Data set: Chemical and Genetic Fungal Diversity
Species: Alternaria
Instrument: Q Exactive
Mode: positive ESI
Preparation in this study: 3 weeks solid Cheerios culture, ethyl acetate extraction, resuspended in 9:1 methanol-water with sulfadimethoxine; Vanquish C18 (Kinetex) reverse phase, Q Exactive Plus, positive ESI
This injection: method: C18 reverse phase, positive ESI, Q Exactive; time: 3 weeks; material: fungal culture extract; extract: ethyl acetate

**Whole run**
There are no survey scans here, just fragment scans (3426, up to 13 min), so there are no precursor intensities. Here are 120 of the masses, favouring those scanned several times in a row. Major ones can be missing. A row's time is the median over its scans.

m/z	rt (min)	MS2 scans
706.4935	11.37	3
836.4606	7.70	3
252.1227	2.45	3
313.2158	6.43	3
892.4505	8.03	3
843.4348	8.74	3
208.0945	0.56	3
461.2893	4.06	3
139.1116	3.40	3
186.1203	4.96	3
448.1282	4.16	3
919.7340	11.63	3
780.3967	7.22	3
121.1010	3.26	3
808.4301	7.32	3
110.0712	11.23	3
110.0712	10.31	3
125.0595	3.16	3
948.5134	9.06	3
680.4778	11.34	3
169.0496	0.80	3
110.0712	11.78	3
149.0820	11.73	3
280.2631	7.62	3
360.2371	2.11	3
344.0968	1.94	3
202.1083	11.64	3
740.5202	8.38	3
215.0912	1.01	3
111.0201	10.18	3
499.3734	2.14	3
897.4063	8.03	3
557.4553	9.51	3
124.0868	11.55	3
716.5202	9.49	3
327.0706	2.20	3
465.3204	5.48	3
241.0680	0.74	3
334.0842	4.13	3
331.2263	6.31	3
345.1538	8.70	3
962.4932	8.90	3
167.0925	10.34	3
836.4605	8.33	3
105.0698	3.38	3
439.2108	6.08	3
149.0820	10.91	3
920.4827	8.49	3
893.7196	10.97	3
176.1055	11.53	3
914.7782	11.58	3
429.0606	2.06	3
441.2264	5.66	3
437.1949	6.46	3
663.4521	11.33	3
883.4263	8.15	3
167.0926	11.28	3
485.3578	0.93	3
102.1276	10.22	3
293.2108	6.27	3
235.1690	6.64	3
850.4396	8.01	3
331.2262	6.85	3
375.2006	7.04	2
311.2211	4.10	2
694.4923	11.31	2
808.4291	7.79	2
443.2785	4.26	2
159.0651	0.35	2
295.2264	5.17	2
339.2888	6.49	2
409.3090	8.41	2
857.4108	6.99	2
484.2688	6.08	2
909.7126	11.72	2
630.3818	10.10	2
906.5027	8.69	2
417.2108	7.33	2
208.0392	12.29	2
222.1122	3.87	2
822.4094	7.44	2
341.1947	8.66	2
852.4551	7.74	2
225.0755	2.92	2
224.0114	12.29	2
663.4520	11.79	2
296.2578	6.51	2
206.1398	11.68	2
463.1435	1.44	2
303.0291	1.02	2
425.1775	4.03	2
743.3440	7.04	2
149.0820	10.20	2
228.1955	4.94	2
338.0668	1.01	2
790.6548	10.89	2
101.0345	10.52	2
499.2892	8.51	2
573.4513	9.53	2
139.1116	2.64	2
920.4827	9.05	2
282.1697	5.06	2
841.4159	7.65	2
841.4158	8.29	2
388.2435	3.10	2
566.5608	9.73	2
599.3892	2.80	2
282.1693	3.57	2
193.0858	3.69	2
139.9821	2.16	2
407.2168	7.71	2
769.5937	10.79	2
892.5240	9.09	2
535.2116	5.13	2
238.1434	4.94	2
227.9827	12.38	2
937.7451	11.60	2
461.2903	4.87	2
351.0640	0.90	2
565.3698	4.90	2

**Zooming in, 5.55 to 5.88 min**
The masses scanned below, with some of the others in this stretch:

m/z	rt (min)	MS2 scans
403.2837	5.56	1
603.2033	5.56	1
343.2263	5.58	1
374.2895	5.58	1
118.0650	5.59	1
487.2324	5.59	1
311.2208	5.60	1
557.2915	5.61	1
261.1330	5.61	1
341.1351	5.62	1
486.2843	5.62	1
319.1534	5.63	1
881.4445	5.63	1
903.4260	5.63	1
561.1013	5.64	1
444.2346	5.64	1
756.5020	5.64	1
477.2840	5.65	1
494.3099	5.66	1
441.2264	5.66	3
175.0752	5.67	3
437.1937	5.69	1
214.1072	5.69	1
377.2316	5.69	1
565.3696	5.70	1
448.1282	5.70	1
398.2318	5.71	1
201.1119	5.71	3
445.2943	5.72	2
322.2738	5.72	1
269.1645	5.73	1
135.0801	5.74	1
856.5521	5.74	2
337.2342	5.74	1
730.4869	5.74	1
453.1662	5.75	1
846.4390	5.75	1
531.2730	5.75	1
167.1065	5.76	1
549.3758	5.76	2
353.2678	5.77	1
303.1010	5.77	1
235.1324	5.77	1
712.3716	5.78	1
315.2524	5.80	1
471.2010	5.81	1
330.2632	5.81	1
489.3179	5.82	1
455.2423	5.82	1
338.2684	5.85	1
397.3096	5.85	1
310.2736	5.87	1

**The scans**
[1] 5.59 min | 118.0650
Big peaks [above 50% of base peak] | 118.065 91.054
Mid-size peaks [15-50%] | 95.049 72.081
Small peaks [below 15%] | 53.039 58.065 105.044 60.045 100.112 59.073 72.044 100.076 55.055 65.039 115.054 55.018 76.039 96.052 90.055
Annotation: Tentative composition C8H8N+. (p = 0.75). Class: Benzene and substituted derivatives.
Peaks: m/z 118.065 C8H8N+ precursor; m/z 91.054 C7H7+ (HCN lost); m/z 65.039 C5H5+ (C3H3N lost); m/z 53.039 C4H5+ (C4H3N lost)

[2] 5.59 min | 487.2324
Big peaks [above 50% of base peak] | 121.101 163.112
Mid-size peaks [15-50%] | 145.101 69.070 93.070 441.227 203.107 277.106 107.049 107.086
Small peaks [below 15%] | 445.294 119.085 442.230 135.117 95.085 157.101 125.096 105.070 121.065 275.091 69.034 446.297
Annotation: Tentative composition C27H35O8+. (p = 0.81).
Peaks: m/z 441.227 C26H33O6+ (CH2O2 lost); m/z 277.106 C15H17O5+; m/z 275.091 C15H15O5+; m/z 203.107 C13H15O2+; m/z 163.112 C11H15O+; m/z 157.101 C12H13+; m/z 145.101 C11H13+; m/z 135.117 C10H15+; m/z 125.096 C8H13O+; m/z 121.101 C9H13+; m/z 121.065 C8H9O+; m/z 119.085 C9H11+; m/z 107.086 C8H11+; m/z 107.049 C7H7O+; m/z 105.070 C8H9+; m/z 95.085 C7H11+; m/z 93.070 C7H9+; m/z 69.070 C5H9+; m/z 69.034 C4H5O+

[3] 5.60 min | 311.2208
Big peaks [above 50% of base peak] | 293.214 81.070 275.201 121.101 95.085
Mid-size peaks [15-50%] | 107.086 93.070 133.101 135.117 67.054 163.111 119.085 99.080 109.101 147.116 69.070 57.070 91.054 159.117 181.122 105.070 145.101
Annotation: Ion formula C18H31O4+; adduct and structure open. (p = 1.00).
Peaks: m/z 275.201 C18H27O2+ (2 H2O lost); m/z 181.122 C11H17O2+; m/z 163.111 C11H15O+; m/z 159.117 C12H15+; m/z 147.116 C11H15+; m/z 145.101 C11H13+; m/z 135.117 C10H15+; m/z 133.101 C10H13+; m/z 121.101 C9H13+; m/z 119.085 C9H11+; m/z 109.101 C8H13+; m/z 107.086 C8H11+; m/z 105.070 C8H9+; m/z 99.080 C6H11O+; m/z 95.085 C7H11+; m/z 93.070 C7H9+; m/z 91.054 C7H7+; m/z 81.070 C6H9+; m/z 69.070 C5H9+; m/z 67.054 C5H7+; m/z 57.070 C4H9+

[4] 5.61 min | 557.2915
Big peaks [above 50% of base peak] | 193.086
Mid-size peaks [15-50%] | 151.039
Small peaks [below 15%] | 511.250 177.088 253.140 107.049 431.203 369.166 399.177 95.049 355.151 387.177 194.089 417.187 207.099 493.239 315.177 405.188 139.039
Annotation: Losses from the precursor: C2H6O to 511.250. By mass alone: 107.049 C7H7O+, 95.049 C6H7O+.

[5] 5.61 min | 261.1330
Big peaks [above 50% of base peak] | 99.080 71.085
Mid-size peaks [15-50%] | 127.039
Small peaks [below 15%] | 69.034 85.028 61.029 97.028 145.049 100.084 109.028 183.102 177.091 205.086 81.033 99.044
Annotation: Ion formula C12H21O6+; adduct and structure open. (p = 1.00).
Peaks: m/z 127.039 C6H7O3+; m/z 99.080 C6H11O+; m/z 97.028 C5H5O2+; m/z 85.028 C4H5O2+; m/z 71.085 C5H11+; m/z 69.034 C4H5O+; m/z 61.029 C2H5O2+

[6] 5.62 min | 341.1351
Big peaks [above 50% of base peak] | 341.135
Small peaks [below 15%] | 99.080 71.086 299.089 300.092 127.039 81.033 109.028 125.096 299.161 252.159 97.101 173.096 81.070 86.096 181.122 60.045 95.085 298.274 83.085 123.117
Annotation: Losses from the precursor: C3H6 to 299.089. By mass alone: 127.039 C6H7O3+, 125.096 C8H13O+, 123.117 C9H15+, 109.028 C6H5O2+, 99.080 C6H11O+, 97.101 C7H13+, 95.085 C7H11+, 86.096 C5H12N+, 83.085 C6H11+, 81.070 C6H9+, 81.033 C5H5O+, 71.086 C5H11+, 60.045 C2H6NO+.

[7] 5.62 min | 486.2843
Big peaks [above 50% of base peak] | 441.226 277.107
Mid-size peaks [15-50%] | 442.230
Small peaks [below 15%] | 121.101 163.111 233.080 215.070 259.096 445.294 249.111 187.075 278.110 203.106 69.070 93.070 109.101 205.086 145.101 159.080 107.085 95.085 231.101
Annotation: C28H40NO6+; most likely C28H36O6 as [M+NH4]+. No structure assigned. (p = 0.73).
Peaks: m/z 441.226 C26H33O6+ (C2H7N lost); m/z 277.107 C15H17O5+; m/z 259.096 C15H15O4+; m/z 249.111 C14H17O4+; m/z 233.080 C13H13O4+; m/z 215.070 C13H11O3+; m/z 203.106 C13H15O2+; m/z 187.075 C12H11O2+; m/z 163.111 C11H15O+; m/z 121.101 C9H13+

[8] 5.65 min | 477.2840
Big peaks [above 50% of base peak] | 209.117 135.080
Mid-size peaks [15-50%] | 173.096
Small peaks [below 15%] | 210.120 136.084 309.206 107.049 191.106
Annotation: [M+H]+ of C27H40O7, probably CCCCOCCOCC(O)COc1ccc(C(C)(C)c2ccc(OCC(O)CO)cc2)cc1. (p = 0.74).
Ranked candidates for C27H40O7 [M+H]+: 74% CCCCOCCOCC(O)COc1ccc(C(C)(C)c2ccc(OCC(O)CO)cc2)cc1; 26% something else
Peaks: m/z 209.117 C12H17O3+ (*C(C)(C)c1ccc(OCC(O)CO)cc1); m/z 173.096 C12H13O+; m/z 135.080 C9H11O+

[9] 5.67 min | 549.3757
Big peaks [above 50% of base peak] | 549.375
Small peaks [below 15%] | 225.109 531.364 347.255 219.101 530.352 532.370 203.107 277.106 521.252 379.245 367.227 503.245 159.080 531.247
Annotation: Tentative composition C30H54NaO7+. (p = 0.79).
Peaks: m/z 549.375 C30H54NaO7+ precursor; m/z 531.364 C30H52NaO6+ (H2O lost); m/z 379.245 C20H36NaO5+; m/z 347.255 C20H36NaO3+; m/z 225.109 C10H18NaO4+; m/z 219.101 C13H15O3+; m/z 203.107 C13H15O2+; m/z 159.080 C11H11O+

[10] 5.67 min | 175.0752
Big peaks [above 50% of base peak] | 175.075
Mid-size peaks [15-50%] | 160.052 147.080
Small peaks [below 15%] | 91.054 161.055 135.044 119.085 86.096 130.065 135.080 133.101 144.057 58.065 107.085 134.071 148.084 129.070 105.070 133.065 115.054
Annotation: Ion formula C11H11O2+; adduct and structure open. (p = 1.00).
Peaks: m/z 175.075 C11H11O2+ precursor; m/z 160.052 C10H8O2+•; m/z 147.080 C10H11O+ (CO lost); m/z 135.044 C8H7O2+ (C3H4 lost); m/z 119.085 C9H11+ (C2O2 lost); m/z 91.054 C7H7+ (C4H4O2 lost)

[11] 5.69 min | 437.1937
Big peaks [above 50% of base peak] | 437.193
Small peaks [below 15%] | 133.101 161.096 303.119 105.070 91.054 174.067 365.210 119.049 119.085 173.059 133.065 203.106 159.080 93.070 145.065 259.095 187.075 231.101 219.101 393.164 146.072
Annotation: Tentative composition C26H29O6+. May be an in-source fragment. (p = 0.81).
Peaks: m/z 437.193 C26H29O6+ precursor; m/z 365.210 C24H29O3+ (C2O3 lost); m/z 259.095 C15H15O4+; m/z 231.101 C14H15O3+; m/z 219.101 C13H15O3+; m/z 203.106 C13H15O2+; m/z 187.075 C12H11O2+; m/z 174.067 C11H10O2+•; m/z 173.059 C11H9O2+; m/z 161.096 C11H13O+; m/z 159.080 C11H11O+; m/z 145.065 C10H9O+; m/z 133.101 C10H13+; m/z 133.065 C9H9O+; m/z 119.085 C9H11+; m/z 119.049 C8H7O+; m/z 105.070 C8H9+; m/z 93.070 C7H9+; m/z 91.054 C7H7+

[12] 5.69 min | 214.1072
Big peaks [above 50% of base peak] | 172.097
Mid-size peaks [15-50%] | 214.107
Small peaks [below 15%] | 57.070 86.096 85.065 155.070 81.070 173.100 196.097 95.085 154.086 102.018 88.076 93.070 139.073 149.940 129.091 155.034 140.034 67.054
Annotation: Ion formula C10H16NO4+; adduct and structure open. (p = 1.00).
Peaks: m/z 214.107 C10H16NO4+ precursor; m/z 172.097 C8H14NO3+ (C2H2O lost); m/z 155.070 C8H11O3+ (C2H5NO lost); m/z 86.096 C5H12N+; m/z 85.065 C5H9O+; m/z 81.070 C6H9+; m/z 57.070 C4H9+

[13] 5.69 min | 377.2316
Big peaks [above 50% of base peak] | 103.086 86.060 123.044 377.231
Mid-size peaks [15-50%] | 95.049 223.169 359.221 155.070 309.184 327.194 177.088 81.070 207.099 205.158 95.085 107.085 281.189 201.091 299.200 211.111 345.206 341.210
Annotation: C22H33O5+; most likely C22H32O5 as [M+H]+. No structure assigned. (p = 0.82).
Peaks: m/z 377.231 C22H33O5+ precursor; m/z 359.221 C22H31O4+ (H2O lost); m/z 345.206 C21H29O4+ (CH4O lost); m/z 341.210 C22H29O3+ (2 H2O lost); m/z 327.194 C21H27O3+; m/z 309.184 C21H25O2+; m/z 299.200 C20H27O2+ (C2H6O3 lost); m/z 281.189 C20H25O+; m/z 223.169 C14H23O2+; m/z 205.158 C14H21O+; m/z 201.091 C13H13O2+; m/z 155.070 C8H11O3+; m/z 123.044 C7H7O2+; m/z 107.085 C8H11+; m/z 95.085 C7H11+; m/z 95.049 C6H7O+; m/z 81.070 C6H9+

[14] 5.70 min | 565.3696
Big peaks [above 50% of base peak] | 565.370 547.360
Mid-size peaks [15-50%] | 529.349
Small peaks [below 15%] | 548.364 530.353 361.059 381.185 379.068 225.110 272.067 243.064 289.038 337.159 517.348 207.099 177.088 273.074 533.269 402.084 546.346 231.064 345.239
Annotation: C30H54NaO8+; most likely C30H54O8 as [M+Na]+. No structure assigned. (p = 0.83).
Peaks: m/z 565.370 C30H54NaO8+ precursor; m/z 547.360 C30H52NaO7+ (H2O lost); m/z 225.110 C10H18NaO4+

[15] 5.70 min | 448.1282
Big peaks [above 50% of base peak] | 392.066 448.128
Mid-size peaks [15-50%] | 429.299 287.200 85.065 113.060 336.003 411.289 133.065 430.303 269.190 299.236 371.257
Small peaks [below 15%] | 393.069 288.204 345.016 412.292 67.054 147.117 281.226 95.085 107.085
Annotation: Losses from the precursor: C4H8 to 392.066. By mass alone: 147.117 C11H15+, 113.060 C6H9O2+, 107.085 C8H11+, 95.085 C7H11+, 85.065 C5H9O+, 67.054 C5H7+.

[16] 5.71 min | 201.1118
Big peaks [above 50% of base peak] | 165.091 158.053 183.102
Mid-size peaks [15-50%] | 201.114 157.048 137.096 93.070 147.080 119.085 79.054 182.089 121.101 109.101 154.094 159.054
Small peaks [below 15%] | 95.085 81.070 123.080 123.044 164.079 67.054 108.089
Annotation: C10H17O4+; most likely C10H16O4 as [M+H]+. No structure assigned. (p = 0.95).
Peaks: m/z 201.114 C10H17O4+ precursor; m/z 183.102 C10H15O3+ (H2O lost); m/z 165.091 C10H13O2+ (2 H2O lost); m/z 147.080 C10H11O+ (3 H2O lost); m/z 137.096 C9H13O+ (CH2O2 + H2O lost); m/z 123.080 C8H11O+ (C2H6O3 lost); m/z 123.044 C7H7O2+; m/z 121.101 C9H13+ (CH4O4 lost); m/z 119.085 C9H11+; m/z 109.101 C8H13+ (C2H4O4 lost); m/z 95.085 C7H11+; m/z 93.070 C7H9+; m/z 81.070 C6H9+; m/z 79.054 C6H7+; m/z 67.054 C5H7+

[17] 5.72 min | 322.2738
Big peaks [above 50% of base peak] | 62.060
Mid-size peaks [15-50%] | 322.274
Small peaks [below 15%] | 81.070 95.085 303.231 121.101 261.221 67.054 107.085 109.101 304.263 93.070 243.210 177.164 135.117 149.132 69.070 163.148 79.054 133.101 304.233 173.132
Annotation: A weak lead: NAE 18:3, C20H35NO2, [M+H]+. (p = 0.97).
Peaks: m/z 322.274 C20H36NO2+ precursor; m/z 304.263 C20H34NO+ (H2O lost); m/z 261.221 C18H29O+ (C2H7NO lost); m/z 243.210 C18H27+; m/z 177.164 C13H21+; m/z 135.117 C10H15+; m/z 121.101 C9H13+; m/z 109.101 C8H13+; m/z 107.085 C8H11+; m/z 95.085 C7H11+; m/z 93.070 C7H9+; m/z 81.070 C6H9+; m/z 67.054 C5H7+; m/z 62.060 C2H8NO+

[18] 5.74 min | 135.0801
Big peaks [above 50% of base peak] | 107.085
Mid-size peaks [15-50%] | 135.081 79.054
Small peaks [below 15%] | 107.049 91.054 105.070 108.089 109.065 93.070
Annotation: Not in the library, but it fragments like 4-Phenyl-3-buten-2-one (CC(=O)C=Cc1ccccc1) offset by -12.0000 = -C. 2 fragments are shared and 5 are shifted. Likely C9H10O, observed as [M+H]+. The link is tentative.
Peaks: m/z 135.081 C9H11O+ precursor; m/z 109.065 C7H9O+ (C2H2 lost); m/z 107.085 C8H11+ (CO lost); m/z 107.049 C7H7O+ (C2H4 lost); m/z 105.070 C8H9+ (CH2O lost); m/z 93.070 C7H9+ (C2H2O lost); m/z 91.054 C7H7+ (C2H4O lost); m/z 79.054 C6H7+ (C3H4O lost)

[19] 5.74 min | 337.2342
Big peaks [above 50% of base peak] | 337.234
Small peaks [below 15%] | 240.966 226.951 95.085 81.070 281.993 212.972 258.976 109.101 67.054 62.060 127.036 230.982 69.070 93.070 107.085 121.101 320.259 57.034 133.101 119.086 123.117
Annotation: Tentative composition C18H34NaO4+.

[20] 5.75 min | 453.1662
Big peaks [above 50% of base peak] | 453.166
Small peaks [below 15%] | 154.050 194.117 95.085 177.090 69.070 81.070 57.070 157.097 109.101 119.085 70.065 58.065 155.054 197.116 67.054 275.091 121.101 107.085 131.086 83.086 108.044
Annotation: Tentative composition C24H30KO6+. A better scan would help confirm this.

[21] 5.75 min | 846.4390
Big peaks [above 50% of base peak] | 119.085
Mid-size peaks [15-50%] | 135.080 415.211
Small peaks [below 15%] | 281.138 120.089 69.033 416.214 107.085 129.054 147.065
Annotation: [2M+NH4]+ of C24H30O6; a weak lead is Dimethyldibenzylidene sorbitol, Cc1ccc(C2OC3COC(c4ccc(C)c(C)c4)OC3C(C(O)CO)O2)cc1C or something close to it. This ion alone may not settle the call. (p = 0.52).
Peaks: m/z 415.211 C24H31O6+; m/z 281.138 C15H21O5+; m/z 135.080 C9H11O+; m/z 119.085 C9H11+

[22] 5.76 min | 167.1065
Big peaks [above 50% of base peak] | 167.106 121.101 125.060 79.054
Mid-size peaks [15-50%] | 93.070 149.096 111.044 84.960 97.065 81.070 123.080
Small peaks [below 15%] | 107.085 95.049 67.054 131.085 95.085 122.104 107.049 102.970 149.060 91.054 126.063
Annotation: Ion formula C10H15O2+; adduct and structure open. (p = 1.00).
Peaks: m/z 167.106 C10H15O2+ precursor; m/z 149.096 C10H13O+ (H2O lost); m/z 131.085 C10H11+ (2 H2O lost); m/z 125.060 C7H9O2+ (C3H6 lost); m/z 123.080 C8H11O+ (C2H4O lost); m/z 121.101 C9H13+ (CH2O2 lost); m/z 111.044 C6H7O2+ (C4H8 lost); m/z 107.085 C8H11+ (C2H4O2 lost); m/z 107.049 C7H7O+ (C3H8O lost); m/z 97.065 C6H9O+ (C4H6O lost); m/z 95.085 C7H11+ (C3H4O2 lost); m/z 95.049 C6H7O+ (C4H8O lost); m/z 93.070 C7H9+ (C3H6O2 lost); m/z 91.054 C7H7+ (C3H8O2 lost); m/z 81.070 C6H9+ (C4H6O2 lost); m/z 79.054 C6H7+ (C4H8O2 lost); m/z 67.054 C5H7+

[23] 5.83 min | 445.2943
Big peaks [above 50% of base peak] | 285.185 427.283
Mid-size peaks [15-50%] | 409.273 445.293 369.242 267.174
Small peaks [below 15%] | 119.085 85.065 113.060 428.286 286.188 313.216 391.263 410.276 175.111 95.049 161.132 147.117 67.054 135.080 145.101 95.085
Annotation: Ion formula C27H41O5+; adduct and structure open. (p = 1.00). Class: Steroids and steroid derivatives.
Peaks: m/z 445.293 C27H41O5+ precursor; m/z 427.283 C27H39O4+ (H2O lost); m/z 409.273 C27H37O3+ (2 H2O lost); m/z 391.263 C27H35O2+ (3 H2O lost); m/z 369.242 C24H33O3+ (C3H8O2 lost); m/z 313.216 C21H29O2+; m/z 285.185 C19H25O2+; m/z 267.174 C19H23O+; m/z 175.111 C12H15O+; m/z 161.132 C12H17+; m/z 147.117 C11H15+; m/z 145.101 C11H13+; m/z 135.080 C9H11O+; m/z 119.085 C9H11+; m/z 113.060 C6H9O2+; m/z 95.085 C7H11+; m/z 95.049 C6H7O+; m/z 85.065 C5H9O+; m/z 67.054 C5H7+

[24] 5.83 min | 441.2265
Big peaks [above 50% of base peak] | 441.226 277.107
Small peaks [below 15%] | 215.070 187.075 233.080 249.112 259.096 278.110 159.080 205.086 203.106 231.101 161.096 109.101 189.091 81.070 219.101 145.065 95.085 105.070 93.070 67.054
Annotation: Ion formula C26H33O6+; adduct and structure open. (p = 0.97).
Peaks: m/z 441.226 C26H33O6+ precursor; m/z 277.107 C15H17O5+; m/z 259.096 C15H15O4+; m/z 249.112 C14H17O4+; m/z 233.080 C13H13O4+; m/z 231.101 C14H15O3+; m/z 215.070 C13H11O3+; m/z 205.086 C12H13O3+; m/z 203.106 C13H15O2+; m/z 187.075 C12H11O2+; m/z 161.096 C11H13O+; m/z 159.080 C11H11O+

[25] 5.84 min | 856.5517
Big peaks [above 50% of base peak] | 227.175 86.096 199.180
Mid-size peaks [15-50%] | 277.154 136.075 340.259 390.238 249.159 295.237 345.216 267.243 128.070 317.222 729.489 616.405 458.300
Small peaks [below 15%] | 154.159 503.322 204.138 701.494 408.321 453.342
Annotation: By mass alone: 154.159 C10H20N+, 136.075 C8H10NO+, 128.070 C6H10NO2+, 86.096 C5H12N+. Often a marker: 136.075 (tyrosine immonium), 86.096 (leucine or isoleucine immonium); isomers are possible.

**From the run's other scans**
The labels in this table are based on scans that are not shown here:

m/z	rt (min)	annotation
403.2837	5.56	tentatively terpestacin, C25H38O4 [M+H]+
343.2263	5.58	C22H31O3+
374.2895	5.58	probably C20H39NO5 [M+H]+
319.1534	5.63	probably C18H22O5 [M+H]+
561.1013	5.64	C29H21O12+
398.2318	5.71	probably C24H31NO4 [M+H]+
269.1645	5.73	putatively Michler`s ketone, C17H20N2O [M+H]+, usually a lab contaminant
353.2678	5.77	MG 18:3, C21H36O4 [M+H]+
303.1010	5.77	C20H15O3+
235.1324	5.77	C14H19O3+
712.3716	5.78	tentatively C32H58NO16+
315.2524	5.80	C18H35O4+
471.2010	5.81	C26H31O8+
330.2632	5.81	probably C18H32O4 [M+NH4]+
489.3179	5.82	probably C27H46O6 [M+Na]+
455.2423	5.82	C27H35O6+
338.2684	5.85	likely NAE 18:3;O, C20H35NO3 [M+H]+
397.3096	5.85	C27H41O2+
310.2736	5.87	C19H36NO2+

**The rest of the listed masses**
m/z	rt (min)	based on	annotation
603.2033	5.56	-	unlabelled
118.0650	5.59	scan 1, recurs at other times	tentatively C8H8N+ (perhaps background, or a peak's tail)
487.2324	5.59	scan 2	tentatively C27H35O8+
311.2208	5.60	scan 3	C18H31O4+
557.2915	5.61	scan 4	unlabelled
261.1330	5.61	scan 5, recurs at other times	C12H21O6+ (perhaps background, or a peak's tail)
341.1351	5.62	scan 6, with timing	probably [M+Na]+ of the molecule that gives 319.1534 (C18H22O5)
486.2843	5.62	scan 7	probably C28H36O6 [M+NH4]+
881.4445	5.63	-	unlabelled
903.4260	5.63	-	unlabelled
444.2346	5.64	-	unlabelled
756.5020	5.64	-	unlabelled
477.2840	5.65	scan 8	likely CCCCOCCOCC(O)COc1ccc(C(C)(C)c2ccc(OCC(O)CO)cc2)cc1, C27H40O7 [M+H]+, usually a lab contaminant
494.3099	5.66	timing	probably [M+NH4]+ of the molecule that gives 477.2840 (C27H40O7), usually a lab contaminant
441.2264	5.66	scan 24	C26H33O6+
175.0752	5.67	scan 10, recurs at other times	C11H11O2+ (perhaps background, or a peak's tail)
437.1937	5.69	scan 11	tentatively C26H29O6+
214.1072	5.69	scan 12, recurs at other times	C10H16NO4+ (perhaps background, or a peak's tail)
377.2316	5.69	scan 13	probably C22H32O5 [M+H]+
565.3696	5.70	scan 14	probably C30H54O8 [M+Na]+
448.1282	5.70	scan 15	unlabelled
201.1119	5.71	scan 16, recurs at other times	probably C10H16O4 [M+H]+ (perhaps background, or a peak's tail)
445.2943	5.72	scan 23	C27H41O5+
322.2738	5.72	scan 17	tentatively NAE 18:3, C20H35NO2 [M+H]+
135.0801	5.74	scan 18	probably C9H10O [M+H]+
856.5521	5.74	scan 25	unlabelled
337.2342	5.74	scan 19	tentatively C18H34NaO4+
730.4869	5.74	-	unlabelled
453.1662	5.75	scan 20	tentatively C24H30KO6+
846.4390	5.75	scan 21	tentatively Dimethyldibenzylidene sorbitol or an isomer, C24H30O6 [2M+NH4]+
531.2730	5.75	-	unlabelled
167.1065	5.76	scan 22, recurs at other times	C10H15O2+ (perhaps background, or a peak's tail)
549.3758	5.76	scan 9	tentatively C30H54NaO7+

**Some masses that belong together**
- At 5.63 min, 2 masses probably come from one molecule, C18H22O5: 319.1534 [M+H]+ and 341.1351 [M+Na]+.
- At 5.65 min, 2 masses probably come from one molecule, likely CCCCOCCOCC(O)COc1ccc(C(C)(C)c2ccc(OCC(O)CO)cc2)cc1 (C27H40O7), usually a lab contaminant: 477.2840 [M+H]+ and 494.3099 [M+NH4]+.